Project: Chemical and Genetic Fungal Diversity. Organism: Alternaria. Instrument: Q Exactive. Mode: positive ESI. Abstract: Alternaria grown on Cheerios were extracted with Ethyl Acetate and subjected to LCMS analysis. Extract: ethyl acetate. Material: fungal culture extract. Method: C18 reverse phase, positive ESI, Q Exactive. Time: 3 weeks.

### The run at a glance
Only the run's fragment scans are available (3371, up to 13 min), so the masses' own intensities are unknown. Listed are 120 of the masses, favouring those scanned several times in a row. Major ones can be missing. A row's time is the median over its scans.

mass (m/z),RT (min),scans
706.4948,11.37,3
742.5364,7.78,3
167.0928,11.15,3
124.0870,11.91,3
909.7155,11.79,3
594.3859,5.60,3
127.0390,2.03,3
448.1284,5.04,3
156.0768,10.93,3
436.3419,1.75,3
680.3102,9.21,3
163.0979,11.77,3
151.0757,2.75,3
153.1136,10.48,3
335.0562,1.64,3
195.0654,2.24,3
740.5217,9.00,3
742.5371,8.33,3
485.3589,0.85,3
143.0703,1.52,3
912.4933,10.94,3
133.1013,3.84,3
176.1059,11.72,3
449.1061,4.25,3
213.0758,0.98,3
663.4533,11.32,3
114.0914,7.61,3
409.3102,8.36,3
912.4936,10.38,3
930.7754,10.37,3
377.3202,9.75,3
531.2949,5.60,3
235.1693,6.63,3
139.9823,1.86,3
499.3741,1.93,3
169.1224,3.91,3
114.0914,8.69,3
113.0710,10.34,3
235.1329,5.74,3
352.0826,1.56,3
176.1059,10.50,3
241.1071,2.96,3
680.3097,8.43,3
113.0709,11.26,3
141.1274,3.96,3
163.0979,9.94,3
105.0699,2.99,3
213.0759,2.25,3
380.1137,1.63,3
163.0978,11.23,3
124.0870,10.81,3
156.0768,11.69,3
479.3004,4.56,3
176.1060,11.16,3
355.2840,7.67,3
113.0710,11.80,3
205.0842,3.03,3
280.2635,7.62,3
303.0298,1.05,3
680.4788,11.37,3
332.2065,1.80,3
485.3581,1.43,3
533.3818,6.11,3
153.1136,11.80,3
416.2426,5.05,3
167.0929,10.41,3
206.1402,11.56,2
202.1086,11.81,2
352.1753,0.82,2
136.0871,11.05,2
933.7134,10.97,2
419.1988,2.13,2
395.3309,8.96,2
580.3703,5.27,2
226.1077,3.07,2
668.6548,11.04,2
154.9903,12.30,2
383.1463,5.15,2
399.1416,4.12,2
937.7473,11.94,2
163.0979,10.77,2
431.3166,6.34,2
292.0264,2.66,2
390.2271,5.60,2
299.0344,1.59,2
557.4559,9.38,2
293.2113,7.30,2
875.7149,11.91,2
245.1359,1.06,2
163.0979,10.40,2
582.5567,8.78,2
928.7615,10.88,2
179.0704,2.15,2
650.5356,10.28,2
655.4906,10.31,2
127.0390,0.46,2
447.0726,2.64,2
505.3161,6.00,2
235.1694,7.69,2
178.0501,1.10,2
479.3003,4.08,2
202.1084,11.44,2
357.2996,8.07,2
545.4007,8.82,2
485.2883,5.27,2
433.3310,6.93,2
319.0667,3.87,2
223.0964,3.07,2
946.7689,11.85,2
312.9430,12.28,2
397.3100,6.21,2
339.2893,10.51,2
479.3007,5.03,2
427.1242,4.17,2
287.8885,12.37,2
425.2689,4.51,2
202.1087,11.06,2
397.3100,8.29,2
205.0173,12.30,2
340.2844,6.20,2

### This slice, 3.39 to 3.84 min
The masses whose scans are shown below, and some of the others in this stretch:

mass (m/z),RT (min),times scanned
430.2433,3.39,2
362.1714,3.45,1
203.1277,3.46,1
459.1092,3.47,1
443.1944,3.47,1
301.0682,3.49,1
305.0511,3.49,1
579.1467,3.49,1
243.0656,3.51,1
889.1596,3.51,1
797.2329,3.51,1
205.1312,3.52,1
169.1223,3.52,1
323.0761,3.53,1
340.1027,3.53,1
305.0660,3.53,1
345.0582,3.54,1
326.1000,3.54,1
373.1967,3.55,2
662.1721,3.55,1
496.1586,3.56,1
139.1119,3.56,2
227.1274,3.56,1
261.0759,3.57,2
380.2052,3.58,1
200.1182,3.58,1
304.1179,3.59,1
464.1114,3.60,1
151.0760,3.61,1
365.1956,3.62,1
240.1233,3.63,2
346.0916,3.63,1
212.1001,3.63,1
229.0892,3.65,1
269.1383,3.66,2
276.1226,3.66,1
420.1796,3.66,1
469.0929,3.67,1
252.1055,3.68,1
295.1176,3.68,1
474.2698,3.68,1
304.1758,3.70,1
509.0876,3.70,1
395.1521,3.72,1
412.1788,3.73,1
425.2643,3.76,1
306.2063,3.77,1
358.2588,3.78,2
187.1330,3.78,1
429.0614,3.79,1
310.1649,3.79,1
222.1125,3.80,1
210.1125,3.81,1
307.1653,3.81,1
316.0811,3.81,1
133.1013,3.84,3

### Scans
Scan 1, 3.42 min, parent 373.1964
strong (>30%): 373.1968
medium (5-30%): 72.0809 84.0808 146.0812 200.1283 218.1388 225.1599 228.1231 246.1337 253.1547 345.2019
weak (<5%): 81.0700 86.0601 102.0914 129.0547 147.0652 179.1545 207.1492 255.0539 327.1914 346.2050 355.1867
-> Likely formula C17H28N2O7 ([M+H]+, ion C17H29N2O7+).
Peaks: 72.0809 C4H10N+ | 81.0700 C6H9+ | 84.0808 C5H10N+ | 86.0601 C4H8NO+ | 102.0914 C5H12NO+ | 129.0547 C6H9O3+ | 146.0812 C6H12NO3+ | 147.0652 C6H11O4+ | 179.1545 C11H19N2+ | 200.1283 C10H18NO3+ | 207.1492 C12H19N2O+ | 218.1388 C10H20NO4+ | 225.1599 C12H21N2O2+ | 228.1231 C11H18NO4+ | 246.1337 C11H20NO5+ | 253.1547 C13H21N2O3+ | 327.1914 C16H27N2O5+ | 345.2019 C16H29N2O6+ | 355.1867 C17H27N2O6+ | 373.1968 C17H29N2O7+ (precursor)

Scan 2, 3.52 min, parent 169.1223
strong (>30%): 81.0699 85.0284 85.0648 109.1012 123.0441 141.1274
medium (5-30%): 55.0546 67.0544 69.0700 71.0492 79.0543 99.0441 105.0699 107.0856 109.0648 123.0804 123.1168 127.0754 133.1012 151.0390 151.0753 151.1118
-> The ion is C10H17O2+.
Peaks: 55.0546 C4H7+ | 67.0544 C5H7+ | 69.0700 C5H9+ | 71.0492 C4H7O+ | 79.0543 C6H7+ | 81.0699 C6H9+ | 85.0284 C4H5O2+ | 85.0648 C5H9O+ | 99.0441 C5H7O2+ | 105.0699 C8H9+ | 107.0856 C8H11+ | 109.0648 C7H9O+ | 109.1012 C8H13+ | 123.0804 C8H11O+ | 123.1168 C9H15+ | 127.0754 C7H11O2+ | 133.1012 C10H13+ | 141.1274 C9H17O+ | 151.1118 C10H15O+

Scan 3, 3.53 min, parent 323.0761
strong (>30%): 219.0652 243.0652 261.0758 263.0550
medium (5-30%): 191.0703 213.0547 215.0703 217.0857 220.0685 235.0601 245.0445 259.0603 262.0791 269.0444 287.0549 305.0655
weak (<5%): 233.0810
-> The ion is C15H15O8+.
Peaks: 191.0703 C11H11O3+ | 213.0547 C13H9O3+ | 215.0703 C13H11O3+ | 217.0857 C13H13O3+ | 219.0652 C12H11O4+ | 233.0810 C13H13O4+ | 235.0601 C12H11O5+ | 243.0652 C14H11O4+ | 245.0445 C13H9O5+ | 259.0603 C14H11O5+ | 261.0758 C14H13O5+ | 263.0550 C13H11O6+ | 269.0444 C15H9O5+ | 287.0549 C15H11O6+ | 305.0655 C15H13O7+

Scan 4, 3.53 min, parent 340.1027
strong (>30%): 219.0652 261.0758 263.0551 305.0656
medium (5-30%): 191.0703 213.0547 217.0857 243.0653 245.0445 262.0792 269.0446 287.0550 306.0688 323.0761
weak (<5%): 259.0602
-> The ion is C15H18NO8+.
Peaks: 191.0703 C11H11O3+ | 213.0547 C13H9O3+ | 217.0857 C13H13O3+ | 219.0652 C12H11O4+ | 243.0653 C14H11O4+ | 245.0445 C13H9O5+ | 259.0602 C14H11O5+ | 261.0758 C14H13O5+ | 263.0551 C13H11O6+ | 269.0446 C15H9O5+ | 287.0550 C15H11O6+ | 305.0656 C15H13O7+ | 323.0761 C15H15O8+

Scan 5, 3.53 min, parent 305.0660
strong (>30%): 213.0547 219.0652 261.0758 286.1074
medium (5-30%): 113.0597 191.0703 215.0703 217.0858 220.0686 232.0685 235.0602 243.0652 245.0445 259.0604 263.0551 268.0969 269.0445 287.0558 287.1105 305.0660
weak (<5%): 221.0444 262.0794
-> The ion is C15H13O7+.
Peaks: 191.0703 C11H11O3+ | 213.0547 C13H9O3+ | 215.0703 C13H11O3+ | 217.0858 C13H13O3+ | 219.0652 C12H11O4+ | 221.0444 C11H9O5+ | 235.0602 C12H11O5+ | 243.0652 C14H11O4+ | 245.0445 C13H9O5+ | 259.0604 C14H11O5+ | 261.0758 C14H13O5+ | 263.0551 C13H11O6+ | 269.0445 C15H9O5+ | 287.0558 C15H11O6+ | 305.0660 C15H13O7+ (precursor)

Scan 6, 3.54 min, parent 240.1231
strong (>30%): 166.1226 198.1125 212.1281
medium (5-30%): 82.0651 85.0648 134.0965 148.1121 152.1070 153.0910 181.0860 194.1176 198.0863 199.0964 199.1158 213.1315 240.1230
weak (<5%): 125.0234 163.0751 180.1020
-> The ion is C12H18NO4+.
Peaks: 82.0651 C5H8N+ | 85.0648 C5H9O+ | 125.0234 C6H5O3+ | 134.0965 C9H12N+ | 148.1121 C10H14N+ | 152.1070 C9H14NO+ | 153.0910 C9H13O2+ | 163.0751 C10H11O2+ | 166.1226 C10H16NO+ | 180.1020 C10H14NO2+ | 181.0860 C10H13O3+ | 194.1176 C11H16NO2+ | 198.1125 C10H16NO3+ | 199.0964 C10H15O4+ | 212.1281 C11H18NO3+ | 240.1230 C12H18NO4+ (precursor)

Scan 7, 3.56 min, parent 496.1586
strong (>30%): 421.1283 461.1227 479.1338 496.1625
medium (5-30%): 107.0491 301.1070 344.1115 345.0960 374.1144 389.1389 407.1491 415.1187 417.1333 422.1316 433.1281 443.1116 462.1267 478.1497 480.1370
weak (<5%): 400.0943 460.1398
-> The ion is C26H26NO9+.
Peaks: 107.0491 C7H7O+ | 301.1070 C17H17O5+ | 345.0960 C18H17O7+ | 389.1389 C24H21O5+ | 407.1491 C24H23O6+ | 415.1187 C25H19O6+ | 417.1333 C25H21O6+ | 421.1283 C24H21O7+ | 433.1281 C25H21O7+ | 443.1116 C26H19O7+ | 460.1398 C26H22NO7+ | 461.1227 C26H21O8+ | 478.1497 C26H24NO8+ | 479.1338 C26H23O9+ | 496.1625 C26H26NO9+ (precursor)

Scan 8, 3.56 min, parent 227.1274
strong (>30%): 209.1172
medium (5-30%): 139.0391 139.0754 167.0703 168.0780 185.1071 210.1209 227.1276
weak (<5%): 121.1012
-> Likely formula C12H18O4 ([M+H]+, ion C12H19O4+). Class: Pyrans.
Structure candidates for C12H18O4 [M+H]+, most likely first: 0.31 Scopupyrone, COc1cc(C(C)CC(C)O)oc(=O)c1C | 0.69 something else
Peaks: 121.1012 C9H13+ | 139.0391 C7H7O3+ | 139.0754 C8H11O2+ | 167.0703 C9H11O3+ | 209.1172 C12H17O3+ | 227.1276 C12H19O4+ (precursor)

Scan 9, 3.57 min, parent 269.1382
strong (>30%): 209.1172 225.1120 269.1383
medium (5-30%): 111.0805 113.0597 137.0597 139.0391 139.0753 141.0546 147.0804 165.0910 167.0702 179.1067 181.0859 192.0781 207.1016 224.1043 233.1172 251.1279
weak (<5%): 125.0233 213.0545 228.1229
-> The ion is C14H21O5+.
Peaks: 111.0805 C7H11O+ | 113.0597 C6H9O2+ | 125.0233 C6H5O3+ | 137.0597 C8H9O2+ | 139.0391 C7H7O3+ | 139.0753 C8H11O2+ | 141.0546 C7H9O3+ | 147.0804 C10H11O+ | 165.0910 C10H13O2+ | 167.0702 C9H11O3+ | 179.1067 C11H15O2+ | 181.0859 C10H13O3+ | 192.0781 C11H12O3+• | 207.1016 C12H15O3+ | 209.1172 C12H17O3+ | 224.1043 C12H16O4+• | 225.1120 C12H17O4+ | 233.1172 C14H17O3+ | 251.1279 C14H19O4+ | 269.1383 C14H21O5+ (precursor)

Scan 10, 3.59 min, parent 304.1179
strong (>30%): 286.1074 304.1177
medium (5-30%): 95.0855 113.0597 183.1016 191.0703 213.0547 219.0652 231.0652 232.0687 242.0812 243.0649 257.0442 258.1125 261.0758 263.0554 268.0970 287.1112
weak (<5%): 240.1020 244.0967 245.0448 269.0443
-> Likely formula C16H17NO5 ([M+H]+, ion C16H18NO5+).
Peaks: 95.0855 C7H11+ | 113.0597 C6H9O2+ | 183.1016 C10H15O3+ | 191.0703 C11H11O3+ | 213.0547 C13H9O3+ | 219.0652 C12H11O4+ | 231.0652 C13H11O4+ | 240.1020 C15H14NO2+ | 242.0812 C14H12NO3+ | 243.0649 C14H11O4+ | 244.0967 C14H14NO3+ | 245.0448 C13H9O5+ | 258.1125 C15H16NO3+ | 261.0758 C14H13O5+ | 268.0970 C16H14NO3+ | 286.1074 C16H16NO4+ | 304.1177 C16H18NO5+ (precursor)

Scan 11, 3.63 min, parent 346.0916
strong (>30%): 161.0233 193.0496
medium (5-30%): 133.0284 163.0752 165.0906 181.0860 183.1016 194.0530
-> The ion is C17H16NO7+.
Peaks: 133.0284 C8H5O2+ | 161.0233 C9H5O3+ | 163.0752 C10H11O2+ | 193.0496 C10H9O4+

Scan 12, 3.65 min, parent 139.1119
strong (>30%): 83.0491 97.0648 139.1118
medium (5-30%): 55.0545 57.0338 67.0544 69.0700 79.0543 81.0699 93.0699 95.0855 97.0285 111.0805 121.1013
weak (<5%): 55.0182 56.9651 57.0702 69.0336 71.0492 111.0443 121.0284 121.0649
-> The ion is C9H15O+.
Peaks: 55.0182 C3H3O+ | 55.0545 C4H7+ | 57.0338 C3H5O+ | 57.0702 C4H9+ | 67.0544 C5H7+ | 69.0336 C4H5O+ | 69.0700 C5H9+ | 71.0492 C4H7O+ | 79.0543 C6H7+ | 81.0699 C6H9+ | 83.0491 C5H7O+ | 93.0699 C7H9+ | 95.0855 C7H11+ | 97.0648 C6H9O+ | 111.0805 C7H11O+ | 121.1013 C9H13+ | 139.1118 C9H15O+ (precursor)

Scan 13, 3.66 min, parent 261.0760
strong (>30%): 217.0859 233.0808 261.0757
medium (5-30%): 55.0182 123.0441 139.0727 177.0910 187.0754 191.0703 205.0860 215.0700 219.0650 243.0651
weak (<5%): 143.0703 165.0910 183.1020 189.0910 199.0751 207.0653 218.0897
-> Likely formula C14H12O5 ([M+H]+, ion C14H13O5+).
Structure candidates, most likely first: 0.19 1-deoxyrubralactone, COc1cc(O)c2c(=O)oc3c(c2c1)C(C)CC3=O as [M+H]+ | 0.07 Alternarienonic acid, COc1cc(O)c(C(=O)O)c(C2=C(C)CC(O)C2=O)c1 as [M+H-H2O]+ | 0.74 something else
Peaks: 55.0182 C3H3O+ | 123.0441 C7H7O2+ | 177.0910 C11H13O2+ | 187.0754 C12H11O2+ | 189.0910 C12H13O2+ | 191.0703 C11H11O3+ | 199.0751 C13H11O2+ | 205.0860 C12H13O3+ | 207.0653 C11H11O4+ | 215.0700 C13H11O3+ | 217.0859 C13H13O3+ | 219.0650 C12H11O4+ | 233.0808 C13H13O4+ | 243.0651 C14H11O4+ | 261.0757 C14H13O5+ (precursor)

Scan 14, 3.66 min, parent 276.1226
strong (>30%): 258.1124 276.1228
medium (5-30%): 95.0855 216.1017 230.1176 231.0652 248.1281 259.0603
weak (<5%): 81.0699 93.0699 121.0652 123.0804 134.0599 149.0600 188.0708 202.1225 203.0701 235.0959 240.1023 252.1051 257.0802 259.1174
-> Likely formula C15H17NO4 ([M+H]+, ion C15H18NO4+).
Peaks: 81.0699 C6H9+ | 93.0699 C7H9+ | 95.0855 C7H11+ | 121.0652 C8H9O+ | 123.0804 C8H11O+ | 134.0599 C8H8NO+ | 149.0600 C9H9O2+ | 188.0708 C11H10NO2+ | 202.1225 C13H16NO+ | 203.0701 C12H11O3+ | 216.1017 C13H14NO2+ | 230.1176 C14H16NO2+ | 231.0652 C13H11O4+ | 235.0959 C13H15O4+ | 240.1023 C15H14NO2+ | 248.1281 C14H18NO3+ | 258.1124 C15H16NO3+ | 276.1228 C15H18NO4+ (precursor)

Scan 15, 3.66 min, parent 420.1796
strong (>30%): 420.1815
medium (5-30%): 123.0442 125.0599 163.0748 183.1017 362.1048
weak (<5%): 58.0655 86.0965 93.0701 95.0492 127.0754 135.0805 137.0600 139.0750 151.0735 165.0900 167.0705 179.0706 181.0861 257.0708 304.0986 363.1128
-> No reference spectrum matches. Ranked ion formulas (unconfirmed): C17H30N3O7S+, score 0.18. By mass alone: 167.0705 C9H11O3+, 137.0600 C8H9O2+, 135.0805 C9H11O+, 127.0754 C7H11O2+, 125.0599 C7H9O2+, 123.0442 C7H7O2+, 95.0492 C6H7O+, 93.0701 C7H9+, 86.0965 C5H12N+, 58.0655 C3H8N+.

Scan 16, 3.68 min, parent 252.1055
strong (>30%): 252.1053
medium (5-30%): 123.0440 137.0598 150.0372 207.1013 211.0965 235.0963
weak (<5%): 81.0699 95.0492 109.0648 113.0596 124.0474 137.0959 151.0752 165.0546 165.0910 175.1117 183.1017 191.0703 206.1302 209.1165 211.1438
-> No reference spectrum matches. No formula scored well. By mass alone: 137.0959 C9H13O+, 137.0598 C8H9O2+, 123.0440 C7H7O2+, 113.0596 C6H9O2+, 109.0648 C7H9O+, 95.0492 C6H7O+, 81.0699 C6H9+.

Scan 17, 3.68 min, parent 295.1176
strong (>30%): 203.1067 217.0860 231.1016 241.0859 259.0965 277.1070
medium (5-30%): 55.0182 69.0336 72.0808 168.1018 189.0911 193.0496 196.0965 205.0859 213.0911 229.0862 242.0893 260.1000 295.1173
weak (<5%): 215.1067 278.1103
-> Likely formula C15H18O6 ([M+H]+, ion C15H19O6+).
Structure candidates for C15H18O6 [M+H]+, most likely first: 0.29 COc1cc(O)c2c(c1)C1CC(O)C(O)CC1(C)OC2=O | 0.03 Scytalol A, COc1cc(O)c2c(c1)C(O)C1CC(C)(O)OCC1C2=O | 0.68 something else
Peaks: 55.0182 C3H3O+ | 69.0336 C4H5O+ | 189.0911 C12H13O2+ | 193.0496 C10H9O4+ | 203.1067 C13H15O2+ | 205.0859 C12H13O3+ | 213.0911 C14H13O2+ | 215.1067 C14H15O2+ | 217.0860 C13H13O3+ | 229.0862 C14H13O3+ | 231.1016 C14H15O3+ | 241.0859 C15H13O3+ | 259.0965 C15H15O4+ | 277.1070 C15H17O5+ | 295.1173 C15H19O6+ (precursor)

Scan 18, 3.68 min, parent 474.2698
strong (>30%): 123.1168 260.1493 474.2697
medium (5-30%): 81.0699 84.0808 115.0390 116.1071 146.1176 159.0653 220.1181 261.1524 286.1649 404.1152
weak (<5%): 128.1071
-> Likely formula C23H39NO9 ([M+H]+, ion C23H40NO9+). Class: Carboxylic acids and derivatives.
Structure candidates for C23H39NO9 [M+H]+, most likely first: 0.22 COC(=O)CCC(=O)OCCOCCN1C(C)(C)CC(OC(=O)CCC(=O)OC)CC1(C)C (in silico) | 0.78 something else
Peaks: 81.0699 C6H9+ | 84.0808 C5H10N+ | 115.0390 C5H7O3+ | 116.1071 C6H14NO+ | 123.1168 C9H15+ | 128.1071 C7H14NO+ | 146.1176 C7H16NO2+ | 159.0653 C7H11O4+ | 220.1181 C9H18NO5+ | 260.1493 C12H22NO5+ | 286.1649 C14H24NO5+ | 474.2697 C23H40NO9+ (precursor)

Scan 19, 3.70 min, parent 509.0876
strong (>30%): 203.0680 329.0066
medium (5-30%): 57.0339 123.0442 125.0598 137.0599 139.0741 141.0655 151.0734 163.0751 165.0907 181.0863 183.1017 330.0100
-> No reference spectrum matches. No formula scored well. By mass alone: 141.0655 C6H9N2O2+, 137.0599 C8H9O2+, 125.0598 C7H9O2+, 123.0442 C7H7O2+, 57.0339 C3H5O+.

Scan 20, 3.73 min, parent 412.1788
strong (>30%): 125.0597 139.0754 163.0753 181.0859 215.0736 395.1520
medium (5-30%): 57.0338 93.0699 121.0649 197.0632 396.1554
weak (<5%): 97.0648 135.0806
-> Likely formula C20H26O6S ([M+NH4]+, ion C20H30NO6S+).
Peaks: 57.0338 C3H5O+ | 93.0699 C7H9+ | 97.0648 C6H9O+ | 121.0649 C8H9O+ | 125.0597 C7H9O2+ | 135.0806 C9H11O+ | 139.0754 C8H11O2+ | 163.0753 C10H11O2+ | 181.0859 C10H13O3+ | 197.0632 C10H13O2S+ | 215.0736 C10H15O3S+ | 395.1520 C20H27O6S+

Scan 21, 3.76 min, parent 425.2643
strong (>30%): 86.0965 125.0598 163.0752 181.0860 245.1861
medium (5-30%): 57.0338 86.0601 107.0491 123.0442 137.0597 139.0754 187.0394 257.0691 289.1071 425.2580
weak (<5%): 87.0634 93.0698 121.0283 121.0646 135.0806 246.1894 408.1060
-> Formula only (level 4): C22H36N2O6, [M+H]+.
Peaks: 57.0338 C3H5O+ | 86.0601 C4H8NO+ | 86.0965 C5H12N+ | 93.0698 C7H9+ | 107.0491 C7H7O+ | 121.0283 C7H5O2+ | 121.0646 C8H9O+ | 123.0442 C7H7O2+ | 125.0598 C7H9O2+ | 135.0806 C9H11O+ | 137.0597 C8H9O2+ | 139.0754 C8H11O2+ | 163.0752 C10H11O2+ | 181.0860 C10H13O3+ | 187.0394 C11H7O3+ | 245.1861 C12H25N2O3+

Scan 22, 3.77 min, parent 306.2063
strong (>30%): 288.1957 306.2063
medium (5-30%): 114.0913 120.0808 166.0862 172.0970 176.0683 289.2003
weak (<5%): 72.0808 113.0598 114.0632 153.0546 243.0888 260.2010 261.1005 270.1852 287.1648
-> Likely formula C18H27NO3 ([M+H]+, ion C18H28NO3+).
Peaks: 72.0808 C4H10N+ | 113.0598 C6H9O2+ | 114.0913 C6H12NO+ | 120.0808 C8H10N+ | 153.0546 C8H9O3+ | 166.0862 C9H12NO2+ | 172.0970 C8H14NO3+ | 260.2010 C17H26NO+ | 270.1852 C18H24NO+ | 288.1957 C18H26NO2+ | 306.2063 C18H28NO3+ (precursor)

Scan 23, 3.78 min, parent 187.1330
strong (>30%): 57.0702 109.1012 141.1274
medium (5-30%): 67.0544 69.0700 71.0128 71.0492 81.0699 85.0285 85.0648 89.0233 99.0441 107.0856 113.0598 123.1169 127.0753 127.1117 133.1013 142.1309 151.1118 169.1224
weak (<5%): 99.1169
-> Likely formula C10H18O3 ([M+H]+, ion C10H19O3+).
Peaks: 57.0702 C4H9+ | 67.0544 C5H7+ | 69.0700 C5H9+ | 71.0128 C3H3O2+ | 71.0492 C4H7O+ | 81.0699 C6H9+ | 85.0285 C4H5O2+ | 85.0648 C5H9O+ | 89.0233 C3H5O3+ | 99.0441 C5H7O2+ | 99.1169 C7H15+ | 107.0856 C8H11+ | 109.1012 C8H13+ | 113.0598 C6H9O2+ | 123.1169 C9H15+ | 127.0753 C7H11O2+ | 127.1117 C8H15O+ | 133.1013 C10H13+ | 141.1274 C9H17O+ | 151.1118 C10H15O+ | 169.1224 C10H17O2+

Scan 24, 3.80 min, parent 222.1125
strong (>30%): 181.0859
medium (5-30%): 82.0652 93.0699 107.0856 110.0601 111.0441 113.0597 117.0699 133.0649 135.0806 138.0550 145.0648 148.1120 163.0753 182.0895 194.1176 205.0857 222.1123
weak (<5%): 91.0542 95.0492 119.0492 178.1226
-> The ion is C12H16NO3+.
Peaks: 82.0652 C5H8N+ | 91.0542 C7H7+ | 93.0699 C7H9+ | 95.0492 C6H7O+ | 107.0856 C8H11+ | 110.0601 C6H8NO+ | 111.0441 C6H7O2+ | 113.0597 C6H9O2+ | 117.0699 C9H9+ | 119.0492 C8H7O+ | 133.0649 C9H9O+ | 135.0806 C9H11O+ | 138.0550 C7H8NO2+ | 145.0648 C10H9O+ | 148.1120 C10H14N+ | 163.0753 C10H11O2+ | 178.1226 C11H16NO+ | 181.0859 C10H13O3+ | 194.1176 C11H16NO2+ | 205.0857 C12H13O3+ | 222.1123 C12H16NO3+ (precursor)

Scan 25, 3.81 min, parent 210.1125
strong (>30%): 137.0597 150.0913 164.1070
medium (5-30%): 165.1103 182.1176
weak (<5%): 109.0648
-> The ion is C11H16NO3+.
Peaks: 109.0648 C7H9O+ | 137.0597 C8H9O2+ | 150.0913 C9H12NO+ | 164.1070 C10H14NO+ | 182.1176 C10H16NO2+

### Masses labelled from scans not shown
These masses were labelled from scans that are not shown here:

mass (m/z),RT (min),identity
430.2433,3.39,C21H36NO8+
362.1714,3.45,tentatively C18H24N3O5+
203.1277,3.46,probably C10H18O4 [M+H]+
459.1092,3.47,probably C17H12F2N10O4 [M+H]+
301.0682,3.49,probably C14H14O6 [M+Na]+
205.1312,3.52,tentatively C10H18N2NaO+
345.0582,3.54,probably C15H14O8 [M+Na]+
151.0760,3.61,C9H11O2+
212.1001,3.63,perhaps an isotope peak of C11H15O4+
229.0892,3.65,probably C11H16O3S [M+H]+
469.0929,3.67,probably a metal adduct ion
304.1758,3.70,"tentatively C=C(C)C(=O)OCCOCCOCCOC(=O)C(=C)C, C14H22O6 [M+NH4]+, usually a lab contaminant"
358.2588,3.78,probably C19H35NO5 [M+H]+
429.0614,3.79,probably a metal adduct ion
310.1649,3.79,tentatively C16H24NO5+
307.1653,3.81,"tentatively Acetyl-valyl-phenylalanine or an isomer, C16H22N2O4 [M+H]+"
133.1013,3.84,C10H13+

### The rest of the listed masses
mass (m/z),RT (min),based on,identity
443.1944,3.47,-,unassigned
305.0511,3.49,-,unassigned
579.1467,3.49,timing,probably [2M+Na]+ of the molecule that gives 301.0682 (C14H14O6)
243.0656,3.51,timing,probably [M+H-H2O]+ of the molecule that gives 261.0759 (C14H12O5)
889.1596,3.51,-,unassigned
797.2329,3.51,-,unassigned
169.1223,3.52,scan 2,C10H17O2+
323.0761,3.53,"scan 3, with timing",probably [M+H]+ of the molecule that gives 345.0582 (C15H14O8)
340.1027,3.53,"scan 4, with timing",probably [M+NH4]+ of the molecule that gives 345.0582 (C15H14O8)
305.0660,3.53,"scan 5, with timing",probably [M+H-H2O]+ of the molecule that gives 345.0582 (C15H14O8)
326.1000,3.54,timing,probably [M+Na]+ of the molecule that gives 304.1179 (C16H17NO5)
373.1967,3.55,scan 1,probably C17H28N2O7 [M+H]+
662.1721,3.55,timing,probably [2M+NH4]+ of the molecule that gives 345.0582 (C15H14O8)
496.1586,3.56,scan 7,C26H26NO9+
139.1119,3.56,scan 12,C9H15O+
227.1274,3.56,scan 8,probably C12H18O4 [M+H]+
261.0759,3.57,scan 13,probably C14H12O5 [M+H]+
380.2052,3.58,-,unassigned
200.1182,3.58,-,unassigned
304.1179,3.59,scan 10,probably C16H17NO5 [M+H]+
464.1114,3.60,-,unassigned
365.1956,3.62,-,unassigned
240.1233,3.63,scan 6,C12H18NO4+
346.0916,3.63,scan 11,C17H16NO7+
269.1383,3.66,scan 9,C14H21O5+
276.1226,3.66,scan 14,probably C15H17NO4 [M+H]+
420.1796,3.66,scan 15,unassigned
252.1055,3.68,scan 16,unassigned
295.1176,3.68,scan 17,probably C15H18O6 [M+H]+
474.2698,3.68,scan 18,probably C23H39NO9 [M+H]+
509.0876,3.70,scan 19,unassigned
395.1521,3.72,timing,probably [M+H]+ of the molecule that gives 412.1788 (C20H26O6S)
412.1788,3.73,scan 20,probably C20H26O6S [M+NH4]+
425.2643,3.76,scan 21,probably C22H36N2O6 [M+H]+
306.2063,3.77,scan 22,probably C18H27NO3 [M+H]+
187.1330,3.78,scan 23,probably C10H18O3 [M+H]+
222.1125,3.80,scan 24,C12H16NO3+
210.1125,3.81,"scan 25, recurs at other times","C11H16NO3+ (perhaps background, or a peak's tail)"
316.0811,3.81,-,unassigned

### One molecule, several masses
- At 3.49 min, 2 masses probably come from one molecule, C14H14O6: 301.0682 [M+Na]+ and 579.1467 [2M+Na]+.
- At 3.54 min, 5 masses probably come from one molecule, C15H14O8: 345.0582 [M+Na]+, 323.0761 [M+H]+, 340.1027 [M+NH4]+, 305.0660 [M+H-H2O]+ and 662.1721 [2M+NH4]+.
- At 3.57 min, 2 masses probably come from one molecule, C14H12O5: 261.0759 [M+H]+ and 243.0656 [M+H-H2O]+.
- At 3.59 min, 2 masses probably come from one molecule, C16H17NO5: 304.1179 [M+H]+ and 326.1000 [M+Na]+.
- At 3.73 min, 2 masses probably come from one molecule, C20H26O6S: 412.1788 [M+NH4]+ and 395.1521 [M+H]+.